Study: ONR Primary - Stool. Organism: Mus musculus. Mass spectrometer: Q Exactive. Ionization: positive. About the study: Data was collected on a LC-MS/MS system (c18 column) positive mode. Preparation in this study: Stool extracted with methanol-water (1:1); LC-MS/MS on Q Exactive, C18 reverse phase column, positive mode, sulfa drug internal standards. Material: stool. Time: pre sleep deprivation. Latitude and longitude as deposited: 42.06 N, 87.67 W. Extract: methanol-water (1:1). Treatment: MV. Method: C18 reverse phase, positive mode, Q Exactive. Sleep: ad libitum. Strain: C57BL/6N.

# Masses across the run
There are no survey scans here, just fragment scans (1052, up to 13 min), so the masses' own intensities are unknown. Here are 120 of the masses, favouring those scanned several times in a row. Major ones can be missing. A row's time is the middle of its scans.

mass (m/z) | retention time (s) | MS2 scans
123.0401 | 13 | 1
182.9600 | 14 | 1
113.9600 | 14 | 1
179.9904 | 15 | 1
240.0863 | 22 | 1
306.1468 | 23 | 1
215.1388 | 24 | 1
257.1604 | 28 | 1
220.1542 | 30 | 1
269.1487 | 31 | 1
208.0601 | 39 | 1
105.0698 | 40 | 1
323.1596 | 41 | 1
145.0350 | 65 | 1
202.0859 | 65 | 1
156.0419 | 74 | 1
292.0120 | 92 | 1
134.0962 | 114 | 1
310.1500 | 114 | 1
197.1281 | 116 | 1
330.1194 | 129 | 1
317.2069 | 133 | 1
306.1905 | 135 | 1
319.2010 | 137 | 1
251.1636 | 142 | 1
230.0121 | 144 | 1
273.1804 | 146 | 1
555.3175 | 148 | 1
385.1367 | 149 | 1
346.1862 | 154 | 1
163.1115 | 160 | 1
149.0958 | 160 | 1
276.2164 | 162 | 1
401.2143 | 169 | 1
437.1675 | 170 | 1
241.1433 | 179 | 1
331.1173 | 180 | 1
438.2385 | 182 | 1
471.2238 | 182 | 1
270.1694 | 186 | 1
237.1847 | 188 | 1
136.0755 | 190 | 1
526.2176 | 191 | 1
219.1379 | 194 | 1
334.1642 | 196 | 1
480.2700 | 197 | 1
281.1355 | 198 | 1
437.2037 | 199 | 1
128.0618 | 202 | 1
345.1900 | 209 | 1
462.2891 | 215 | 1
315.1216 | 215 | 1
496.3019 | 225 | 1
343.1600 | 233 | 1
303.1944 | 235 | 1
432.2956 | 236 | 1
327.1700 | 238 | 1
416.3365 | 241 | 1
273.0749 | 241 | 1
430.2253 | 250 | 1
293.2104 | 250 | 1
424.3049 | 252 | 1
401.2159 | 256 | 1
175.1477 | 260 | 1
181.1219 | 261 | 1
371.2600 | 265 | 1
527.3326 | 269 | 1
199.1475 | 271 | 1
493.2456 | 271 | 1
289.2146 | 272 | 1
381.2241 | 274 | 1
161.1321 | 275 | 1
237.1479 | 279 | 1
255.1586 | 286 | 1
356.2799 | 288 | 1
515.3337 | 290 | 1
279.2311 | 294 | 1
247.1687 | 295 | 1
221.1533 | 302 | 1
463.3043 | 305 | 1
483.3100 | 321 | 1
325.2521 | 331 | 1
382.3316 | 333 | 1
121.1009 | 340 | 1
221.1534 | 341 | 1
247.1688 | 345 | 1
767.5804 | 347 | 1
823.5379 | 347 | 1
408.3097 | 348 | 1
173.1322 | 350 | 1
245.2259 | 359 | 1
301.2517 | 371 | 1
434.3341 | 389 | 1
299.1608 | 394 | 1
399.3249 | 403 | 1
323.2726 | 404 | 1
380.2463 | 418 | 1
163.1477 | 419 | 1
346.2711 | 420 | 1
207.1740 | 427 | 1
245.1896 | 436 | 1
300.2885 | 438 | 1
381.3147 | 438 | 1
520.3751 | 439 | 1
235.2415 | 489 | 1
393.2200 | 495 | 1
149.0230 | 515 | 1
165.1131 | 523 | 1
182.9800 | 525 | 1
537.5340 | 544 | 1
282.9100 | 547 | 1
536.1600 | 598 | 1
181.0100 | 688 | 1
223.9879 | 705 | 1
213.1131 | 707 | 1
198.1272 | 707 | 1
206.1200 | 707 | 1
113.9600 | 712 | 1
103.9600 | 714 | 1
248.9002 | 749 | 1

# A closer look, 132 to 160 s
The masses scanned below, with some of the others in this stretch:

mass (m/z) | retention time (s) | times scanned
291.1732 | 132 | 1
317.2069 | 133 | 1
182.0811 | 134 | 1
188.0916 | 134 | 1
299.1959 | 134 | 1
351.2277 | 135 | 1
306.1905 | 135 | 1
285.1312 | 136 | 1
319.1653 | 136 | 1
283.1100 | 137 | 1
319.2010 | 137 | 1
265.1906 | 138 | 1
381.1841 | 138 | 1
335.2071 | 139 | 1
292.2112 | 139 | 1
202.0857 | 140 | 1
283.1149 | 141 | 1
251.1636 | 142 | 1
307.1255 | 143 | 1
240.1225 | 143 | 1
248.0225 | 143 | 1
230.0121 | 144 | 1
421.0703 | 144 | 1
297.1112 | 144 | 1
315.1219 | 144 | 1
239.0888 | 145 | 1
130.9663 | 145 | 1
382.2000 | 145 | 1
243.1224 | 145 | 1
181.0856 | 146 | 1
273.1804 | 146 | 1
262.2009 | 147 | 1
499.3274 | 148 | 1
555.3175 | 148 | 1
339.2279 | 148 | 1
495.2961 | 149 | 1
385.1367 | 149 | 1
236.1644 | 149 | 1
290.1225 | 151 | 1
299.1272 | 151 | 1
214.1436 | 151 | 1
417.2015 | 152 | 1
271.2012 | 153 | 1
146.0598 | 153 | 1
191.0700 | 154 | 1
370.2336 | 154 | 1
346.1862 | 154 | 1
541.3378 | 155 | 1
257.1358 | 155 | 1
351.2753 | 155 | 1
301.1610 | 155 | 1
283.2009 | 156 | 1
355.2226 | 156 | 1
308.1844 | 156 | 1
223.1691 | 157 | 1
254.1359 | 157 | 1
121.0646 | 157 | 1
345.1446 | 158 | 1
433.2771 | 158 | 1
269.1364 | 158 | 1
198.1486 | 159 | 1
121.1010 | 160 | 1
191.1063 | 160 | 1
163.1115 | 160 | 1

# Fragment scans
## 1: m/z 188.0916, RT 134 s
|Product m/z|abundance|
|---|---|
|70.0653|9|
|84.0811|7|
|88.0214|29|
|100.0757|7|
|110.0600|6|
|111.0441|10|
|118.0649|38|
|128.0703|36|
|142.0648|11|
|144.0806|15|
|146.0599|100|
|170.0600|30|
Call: Tentative composition C8H14NO4+. Some main peaks are unassigned, so the spectrum may be mixed.

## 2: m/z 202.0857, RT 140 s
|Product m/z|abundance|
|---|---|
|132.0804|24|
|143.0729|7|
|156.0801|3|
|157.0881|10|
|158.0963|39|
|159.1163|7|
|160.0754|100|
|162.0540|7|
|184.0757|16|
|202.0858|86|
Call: Ion formula C12H12NO2+; adduct and structure open.
Annotated peaks:
  202.0858: C12H12NO2+ (precursor)
  184.0757: C12H10NO+ (H2O lost)
  162.0540: C9H8NO2+ (C3H4 lost)
  160.0754: C10H10NO+ (C2H2O lost)
  158.0963: C11H12N+ (CO2 lost)
  132.0804: C9H10N+ (C3H2O2 lost)

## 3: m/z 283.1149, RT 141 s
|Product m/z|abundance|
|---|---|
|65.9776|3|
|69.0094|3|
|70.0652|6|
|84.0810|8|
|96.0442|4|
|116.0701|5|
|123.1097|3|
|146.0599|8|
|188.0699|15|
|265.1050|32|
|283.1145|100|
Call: Losses from the precursor: H2O to 265.1050. By mass alone: 116.0701 C5H10NO2+, 96.0442 C5H6NO+, 84.0810 C5H10N+, 70.0652 C4H8N+. Commonly read as 84.0810 (lysine or pipecolate immonium), 70.0652 (proline immonium), though other structures fit.

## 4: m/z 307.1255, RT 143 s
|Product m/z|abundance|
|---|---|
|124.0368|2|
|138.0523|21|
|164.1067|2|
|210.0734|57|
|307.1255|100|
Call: Likely formula C13H20N2O5 ([M+Na]+, ion C13H20N2NaO5+).
Annotated peaks:
  307.1255: C13H20N2NaO5+ (precursor)
  210.0734: C8H13NNaO4+ (C5H7NO lost)
  138.0523: C5H9NNaO2+ (C8H11NO3 lost)
  124.0368: C4H7NNaO2+ (C9H13NO3 lost)

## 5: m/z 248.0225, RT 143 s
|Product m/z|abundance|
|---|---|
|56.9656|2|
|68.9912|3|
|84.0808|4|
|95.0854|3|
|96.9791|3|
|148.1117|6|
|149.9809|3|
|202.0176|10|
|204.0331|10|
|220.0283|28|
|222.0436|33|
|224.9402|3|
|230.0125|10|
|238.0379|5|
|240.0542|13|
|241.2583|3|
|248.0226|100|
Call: Likely calcium adduct ion: CaC10H10NO4+.

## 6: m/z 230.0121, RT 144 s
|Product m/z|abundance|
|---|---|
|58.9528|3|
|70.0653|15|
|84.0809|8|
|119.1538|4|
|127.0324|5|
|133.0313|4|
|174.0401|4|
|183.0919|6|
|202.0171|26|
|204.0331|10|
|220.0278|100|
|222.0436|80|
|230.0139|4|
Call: Losses from the precursor: CO to 202.0171.

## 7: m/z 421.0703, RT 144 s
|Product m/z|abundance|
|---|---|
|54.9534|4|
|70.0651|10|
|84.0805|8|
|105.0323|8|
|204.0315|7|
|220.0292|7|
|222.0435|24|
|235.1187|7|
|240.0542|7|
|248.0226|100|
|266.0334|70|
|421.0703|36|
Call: By mass alone: 84.0805 C5H10N+, 70.0651 C4H8N+.

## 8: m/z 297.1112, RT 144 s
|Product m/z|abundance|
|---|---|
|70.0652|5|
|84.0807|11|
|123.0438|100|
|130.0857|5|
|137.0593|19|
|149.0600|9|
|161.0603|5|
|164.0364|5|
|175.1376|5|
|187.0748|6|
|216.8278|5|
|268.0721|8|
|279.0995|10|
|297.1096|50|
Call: Ranked ion formulas (unconfirmed): C10H21N2O6S+ 0.20. By mass alone: 123.0438 C7H7O2+, 84.0807 C5H10N+, 70.0652 C4H8N+.

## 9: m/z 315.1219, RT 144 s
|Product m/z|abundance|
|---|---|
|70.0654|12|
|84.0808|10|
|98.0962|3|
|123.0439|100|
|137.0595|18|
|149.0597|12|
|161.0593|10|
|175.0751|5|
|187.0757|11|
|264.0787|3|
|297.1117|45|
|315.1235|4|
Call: Losses from the precursor: H2O to 297.1117. By mass alone: 123.0439 C7H7O2+, 84.0808 C5H10N+, 70.0654 C4H8N+.

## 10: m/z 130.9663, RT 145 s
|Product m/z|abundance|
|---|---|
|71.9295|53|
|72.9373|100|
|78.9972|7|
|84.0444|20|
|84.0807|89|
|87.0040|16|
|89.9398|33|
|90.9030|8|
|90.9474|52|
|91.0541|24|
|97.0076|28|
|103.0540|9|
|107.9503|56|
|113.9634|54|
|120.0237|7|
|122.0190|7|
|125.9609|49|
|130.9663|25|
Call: Likely inorganic or metal-containing ion.

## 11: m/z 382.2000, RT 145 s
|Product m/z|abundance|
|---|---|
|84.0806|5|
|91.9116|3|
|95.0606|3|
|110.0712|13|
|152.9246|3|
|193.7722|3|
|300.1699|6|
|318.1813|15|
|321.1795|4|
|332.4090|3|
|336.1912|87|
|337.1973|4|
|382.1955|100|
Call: By mass alone: 110.0712 C5H8N3+, 84.0806 C5H10N+.

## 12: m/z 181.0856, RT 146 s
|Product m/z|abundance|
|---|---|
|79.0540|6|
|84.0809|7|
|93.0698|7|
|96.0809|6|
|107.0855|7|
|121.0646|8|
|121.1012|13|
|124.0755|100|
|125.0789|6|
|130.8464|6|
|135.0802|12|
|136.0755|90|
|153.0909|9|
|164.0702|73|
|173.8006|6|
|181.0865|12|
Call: Likely formula C10H12O3 ([M+H]+, ion C10H13O3+). Some main peaks are unassigned, so the spectrum may be mixed.

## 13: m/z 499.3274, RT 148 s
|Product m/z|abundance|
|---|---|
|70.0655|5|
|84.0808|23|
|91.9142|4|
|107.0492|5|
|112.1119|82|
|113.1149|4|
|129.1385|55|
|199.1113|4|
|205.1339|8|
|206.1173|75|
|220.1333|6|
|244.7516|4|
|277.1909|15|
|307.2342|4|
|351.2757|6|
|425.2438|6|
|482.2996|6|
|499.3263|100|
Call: [M+H]+ of C28H42N4O4; a weak lead is O=C(CCc1ccccc1O)NCCCNCCCCNCCCNC(=O)CCc1ccccc1O or something close to it. Likely class: Phenols.
Annotated peaks:
  499.3263: C28H43N4O4+ (precursor)
  482.2996: C28H40N3O4+ (NH3 lost)
  425.2438: C25H33N2O4+ (C3H10N2 lost)
  351.2757: C19H35N4O2+ (C9H8O2 lost)
  307.2342: C13H31N4O4+ (C15H12 lost)
  277.1909: C16H25N2O2+
  220.1333: C13H18NO2+
  206.1173: C12H16NO2+
  205.1339: C12H17N2O+
  199.1113: C14H15O+
  129.1385: C7H17N2+
  112.1119: C7H14N+
  107.0492: C7H7O+
  84.0808: C5H10N+
  70.0655: C4H8N+
Candidates for C28H42N4O4 [M+H]+, with the chance of each:
  O=C(CCc1ccccc1O)NCCCNCCCCNCCCNC(=O)CCc1ccccc1O 17%
  NCCCNCCCCN(CCCNC(=O)CCc1ccc(O)cc1)C(=O)CCc1ccc(O)cc1 (in silico) 7%
  O=C(CCc1ccc(O)cc1)NCCCNCCCCNCCCNC(=O)CCc1ccc(O)cc1 4%
  other 72%

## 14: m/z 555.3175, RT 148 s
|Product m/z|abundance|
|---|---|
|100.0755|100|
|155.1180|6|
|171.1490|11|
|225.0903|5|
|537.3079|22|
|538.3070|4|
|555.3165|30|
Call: Tentative composition C30H43N4O6+. This scan alone may not settle the call.
Annotated peaks:
  555.3165: C30H43N4O6+ (precursor)
  537.3079: C30H41N4O5+ (H2O lost)
  225.0903: C15H13O2+
  171.1490: C9H19N2O+
  155.1180: C8H15N2O+
  100.0755: C5H10NO+

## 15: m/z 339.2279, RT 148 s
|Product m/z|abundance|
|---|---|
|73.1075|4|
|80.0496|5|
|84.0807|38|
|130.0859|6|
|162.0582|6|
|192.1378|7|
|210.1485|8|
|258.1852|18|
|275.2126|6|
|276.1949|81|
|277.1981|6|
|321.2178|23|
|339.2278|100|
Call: Tentative composition C18H31N2O4+.
Annotated peaks:
  339.2278: C18H31N2O4+ (precursor)
  321.2178: C18H29N2O3+ (H2O lost)
  276.1949: C17H26NO2+ (CH5NO2 lost)
  275.2126: C17H27N2O+ (CH2O2 + H2O lost)
  258.1852: C17H24NO+
  210.1485: C12H20NO2+ (C6H11NO2 lost)
  192.1378: C12H18NO+ (C6H13NO3 lost)
  130.0859: C6H12NO2+
  84.0807: C5H10N+
  80.0496: C5H6N+
Candidates for C18H30N2O4 [M+H]+, with the chance of each:
  NC(CCCCn1cccc1CCCCCCCC(=O)O)C(=O)O (in silico) 16%
  other 84%

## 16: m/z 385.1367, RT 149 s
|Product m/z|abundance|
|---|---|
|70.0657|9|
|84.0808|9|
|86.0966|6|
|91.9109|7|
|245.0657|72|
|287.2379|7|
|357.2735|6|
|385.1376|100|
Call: Tentative composition C18H22N2NaO6+. Another ion of the same compound would help confirm this.
Annotated peaks:
  385.1376: C18H22N2NaO6+ (precursor)
  245.0657: C11H12NNaO4+•
  86.0966: C5H12N+
  84.0808: C5H10N+
  70.0657: C4H8N+

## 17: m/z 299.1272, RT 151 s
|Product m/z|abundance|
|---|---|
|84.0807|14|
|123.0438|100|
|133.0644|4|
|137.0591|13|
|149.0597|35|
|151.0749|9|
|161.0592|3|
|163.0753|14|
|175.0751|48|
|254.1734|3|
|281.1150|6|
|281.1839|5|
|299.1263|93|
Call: By mass alone: 123.0438 C7H7O2+, 84.0807 C5H10N+.

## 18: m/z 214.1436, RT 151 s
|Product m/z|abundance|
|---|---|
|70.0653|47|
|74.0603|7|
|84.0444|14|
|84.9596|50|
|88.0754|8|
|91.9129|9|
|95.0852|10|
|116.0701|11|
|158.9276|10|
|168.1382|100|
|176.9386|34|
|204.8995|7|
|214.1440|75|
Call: Likely formula C11H19NO3 ([M+H]+, ion C11H20NO3+). Likely class: Carboxylic acids and derivatives.
Annotated peaks:
  214.1440: C11H20NO3+ (precursor)
  168.1382: C10H18NO+ (CH2O2 lost)
  116.0701: C5H10NO2+ (C6H10O lost)
  95.0852: C7H11+ (C4H9NO3 lost)
  88.0754: C4H10NO+ (C7H10O2 lost)
  84.0444: C4H6NO+ (C7H14O2 lost)
  74.0603: C3H8NO+ (C8H12O2 lost)
  70.0653: C4H8N+ (C7H12O3 lost)

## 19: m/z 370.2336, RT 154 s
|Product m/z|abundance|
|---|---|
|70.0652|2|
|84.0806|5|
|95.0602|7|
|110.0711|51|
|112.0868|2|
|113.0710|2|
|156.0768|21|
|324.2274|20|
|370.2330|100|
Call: Tentative composition C18H32N3O5+. Likely class: Carboxylic acids and derivatives.
Annotated peaks:
  370.2330: C18H32N3O5+ (precursor)
  324.2274: C17H30N3O3+ (CH2O2 lost)
  156.0768: C6H10N3O2+
  113.0710: C5H9N2O+
  112.0868: C5H10N3+
  110.0711: C5H8N3+
  95.0602: C5H7N2+
  84.0806: C5H10N+
  70.0652: C4H8N+

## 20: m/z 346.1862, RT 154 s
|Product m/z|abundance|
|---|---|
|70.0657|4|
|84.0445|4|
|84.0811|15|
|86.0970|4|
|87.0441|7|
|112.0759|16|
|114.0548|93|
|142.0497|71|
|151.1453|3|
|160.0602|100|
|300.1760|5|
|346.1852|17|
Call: By mass alone: 142.0497 C6H8NO3+, 114.0548 C5H8NO2+, 112.0759 C6H10NO+, 87.0441 C4H7O2+, 84.0811 C5H10N+. Commonly read as 84.0811 (lysine or pipecolate immonium), though other structures fit.

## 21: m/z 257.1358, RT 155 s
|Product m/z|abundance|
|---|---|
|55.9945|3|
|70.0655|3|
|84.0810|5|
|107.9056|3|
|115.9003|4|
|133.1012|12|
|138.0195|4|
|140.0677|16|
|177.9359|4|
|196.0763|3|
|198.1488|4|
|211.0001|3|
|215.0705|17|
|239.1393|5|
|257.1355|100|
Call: Tentative composition C16H18NO2+. What was isolated is the M+1 isotope of that ion.

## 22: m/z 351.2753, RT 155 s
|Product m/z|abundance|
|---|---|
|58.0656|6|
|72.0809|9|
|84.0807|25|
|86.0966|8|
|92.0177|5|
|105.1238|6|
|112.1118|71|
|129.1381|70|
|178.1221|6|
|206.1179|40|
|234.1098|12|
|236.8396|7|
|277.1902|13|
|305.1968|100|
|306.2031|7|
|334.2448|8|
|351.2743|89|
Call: Likely formula C19H34N4O2 ([M+H]+, ion C19H35N4O2+).
Annotated peaks:
  351.2743: C19H35N4O2+ (precursor)
  277.1902: C16H25N2O2+ (C3H10N2 lost)
  206.1179: C12H16NO2+ (C7H19N3 lost)
  178.1221: C11H16NO+ (C8H19N3O lost)
  129.1381: C7H17N2+
  112.1118: C7H14N+
  86.0966: C5H12N+
  84.0807: C5H10N+
  72.0809: C4H10N+
  58.0656: C3H8N+
Candidates for C19H34N4O2 [M+H]+, with the chance of each:
  NCCCNCCCCNCCCNC(=O)CCc1ccc(O)cc1 45%
  NCCCNCCCCNCCCNC(=O)CCc1ccccc1O 6%
  NCCCNCCCCNCCCNC(=O)CCc1cccc(O)c1 5%
  other 44%

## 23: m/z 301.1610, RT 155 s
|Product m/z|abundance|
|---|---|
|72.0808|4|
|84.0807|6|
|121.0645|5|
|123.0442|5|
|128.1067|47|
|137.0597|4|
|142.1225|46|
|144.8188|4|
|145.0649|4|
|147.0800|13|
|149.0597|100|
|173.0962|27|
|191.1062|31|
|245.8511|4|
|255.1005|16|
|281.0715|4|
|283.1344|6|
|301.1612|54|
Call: By mass alone: 84.0807 C5H10N+.

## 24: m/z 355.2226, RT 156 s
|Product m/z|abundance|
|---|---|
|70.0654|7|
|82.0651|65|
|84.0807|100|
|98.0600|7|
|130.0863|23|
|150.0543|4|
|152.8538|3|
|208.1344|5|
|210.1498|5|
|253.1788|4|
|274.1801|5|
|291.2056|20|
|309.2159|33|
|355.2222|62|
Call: Tentative composition C18H31N2O5+. This scan alone may not settle the call.
Annotated peaks:
  355.2222: C18H31N2O5+ (precursor)
  309.2159: C17H29N2O3+ (CH2O2 lost)
  291.2056: C17H27N2O2+ (CH2O2 + H2O lost)
  274.1801: C17H24NO2+
  150.0543: C8H8NO2+
  130.0863: C6H12NO2+
  98.0600: C5H8NO+
  84.0807: C5H10N+
  82.0651: C5H8N+
  70.0654: C4H8N+

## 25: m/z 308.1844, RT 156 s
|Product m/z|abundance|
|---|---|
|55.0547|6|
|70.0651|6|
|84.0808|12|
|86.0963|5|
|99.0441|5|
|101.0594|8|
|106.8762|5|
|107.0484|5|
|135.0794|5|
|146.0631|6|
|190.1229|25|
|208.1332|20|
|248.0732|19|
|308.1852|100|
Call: Tentative composition C17H26NO4+. This scan alone may not settle the call.
Annotated peaks:
  308.1852: C17H26NO4+ (precursor)
  208.1332: C12H18NO2+ (C5H8O2 lost)
  190.1229: C12H16NO+ (C5H10O3 lost)
  135.0794: C9H11O+ (C8H15NO3 lost)
  107.0484: C7H7O+
  101.0594: C5H9O2+
  99.0441: C5H7O2+
  86.0963: C5H12N+
  84.0808: C5H10N+
  70.0651: C4H8N+
  55.0547: C4H7+

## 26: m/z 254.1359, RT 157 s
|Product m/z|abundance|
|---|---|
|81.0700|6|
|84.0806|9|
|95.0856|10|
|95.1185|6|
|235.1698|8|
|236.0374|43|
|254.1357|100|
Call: Ion formula C11H21NNaO4+; adduct and structure open. Another ion of the same compound would help confirm this.

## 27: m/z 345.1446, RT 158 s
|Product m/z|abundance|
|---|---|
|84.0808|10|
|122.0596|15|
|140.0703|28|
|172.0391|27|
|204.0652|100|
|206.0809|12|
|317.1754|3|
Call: Ranked ion formulas (unconfirmed): C18H21N2O5+ 0.29. By mass alone: 140.0703 C7H10NO2+, 84.0808 C5H10N+.

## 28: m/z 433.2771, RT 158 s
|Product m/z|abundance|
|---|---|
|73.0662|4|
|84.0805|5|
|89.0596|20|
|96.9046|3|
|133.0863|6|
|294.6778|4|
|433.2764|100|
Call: By mass alone: 133.0863 C6H13O3+, 89.0596 C4H9O2+, 84.0805 C5H10N+. Commonly read as 133.0863 (polyethylene glycol unit), 89.0596 (polyethylene glycol unit), 84.0805 (lysine or pipecolate immonium), though other structures fit.

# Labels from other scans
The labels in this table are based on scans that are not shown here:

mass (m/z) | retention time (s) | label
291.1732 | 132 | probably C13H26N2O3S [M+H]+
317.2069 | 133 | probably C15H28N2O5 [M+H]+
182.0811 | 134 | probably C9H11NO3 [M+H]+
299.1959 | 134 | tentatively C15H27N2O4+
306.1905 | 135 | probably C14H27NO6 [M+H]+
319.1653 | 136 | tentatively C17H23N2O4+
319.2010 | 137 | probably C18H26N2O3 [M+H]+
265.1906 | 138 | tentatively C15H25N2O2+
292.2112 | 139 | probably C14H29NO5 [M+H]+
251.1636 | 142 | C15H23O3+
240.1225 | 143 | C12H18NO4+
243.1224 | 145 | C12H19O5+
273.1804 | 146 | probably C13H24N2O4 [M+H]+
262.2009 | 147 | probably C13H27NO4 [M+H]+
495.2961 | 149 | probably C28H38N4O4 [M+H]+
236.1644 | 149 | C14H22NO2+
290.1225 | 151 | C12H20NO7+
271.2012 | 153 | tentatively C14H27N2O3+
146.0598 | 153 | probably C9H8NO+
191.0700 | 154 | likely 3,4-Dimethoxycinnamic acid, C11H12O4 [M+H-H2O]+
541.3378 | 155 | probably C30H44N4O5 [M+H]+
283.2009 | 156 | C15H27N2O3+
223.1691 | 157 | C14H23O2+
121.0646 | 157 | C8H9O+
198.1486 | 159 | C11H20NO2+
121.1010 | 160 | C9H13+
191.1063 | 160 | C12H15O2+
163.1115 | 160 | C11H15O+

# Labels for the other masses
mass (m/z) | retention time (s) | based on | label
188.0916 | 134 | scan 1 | tentatively C8H14NO4+ (the spectrum may be mixed)
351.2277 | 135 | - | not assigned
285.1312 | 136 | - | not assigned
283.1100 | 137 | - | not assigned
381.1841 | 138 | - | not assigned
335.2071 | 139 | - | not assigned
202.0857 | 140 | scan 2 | C12H12NO2+
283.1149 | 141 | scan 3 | not assigned
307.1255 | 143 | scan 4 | probably C13H20N2O5 [M+Na]+
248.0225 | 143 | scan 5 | probably a calcium adduct ion
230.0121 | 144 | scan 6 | not assigned
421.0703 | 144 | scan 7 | not assigned
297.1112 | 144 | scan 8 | not assigned
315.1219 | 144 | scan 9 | not assigned
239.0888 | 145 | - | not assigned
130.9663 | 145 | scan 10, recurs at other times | probably an inorganic or metal-containing ion (perhaps background, or a peak's tail)
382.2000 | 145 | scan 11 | not assigned
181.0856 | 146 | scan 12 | probably C10H12O3 [M+H]+ (the spectrum may be mixed)
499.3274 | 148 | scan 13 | tentatively O=C(CCc1ccccc1O)NCCCNCCCCNCCCNC(=O)CCc1ccccc1O or an isomer, C28H42N4O4 [M+H]+
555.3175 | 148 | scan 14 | tentatively C30H43N4O6+
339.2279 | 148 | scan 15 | tentatively C18H31N2O4+
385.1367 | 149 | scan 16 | tentatively C18H22N2NaO6+
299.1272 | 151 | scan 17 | not assigned
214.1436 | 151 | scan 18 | probably C11H19NO3 [M+H]+
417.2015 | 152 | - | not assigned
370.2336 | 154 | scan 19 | tentatively C18H32N3O5+
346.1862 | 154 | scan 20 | not assigned
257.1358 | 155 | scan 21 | perhaps an isotope peak of C16H18NO2+
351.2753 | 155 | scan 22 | probably C19H34N4O2 [M+H]+
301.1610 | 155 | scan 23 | not assigned
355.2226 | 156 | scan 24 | tentatively C18H31N2O5+
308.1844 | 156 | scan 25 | tentatively C17H26NO4+
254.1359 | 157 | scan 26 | probably C11H21NNaO4+
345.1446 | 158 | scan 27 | not assigned
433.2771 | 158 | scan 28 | not assigned
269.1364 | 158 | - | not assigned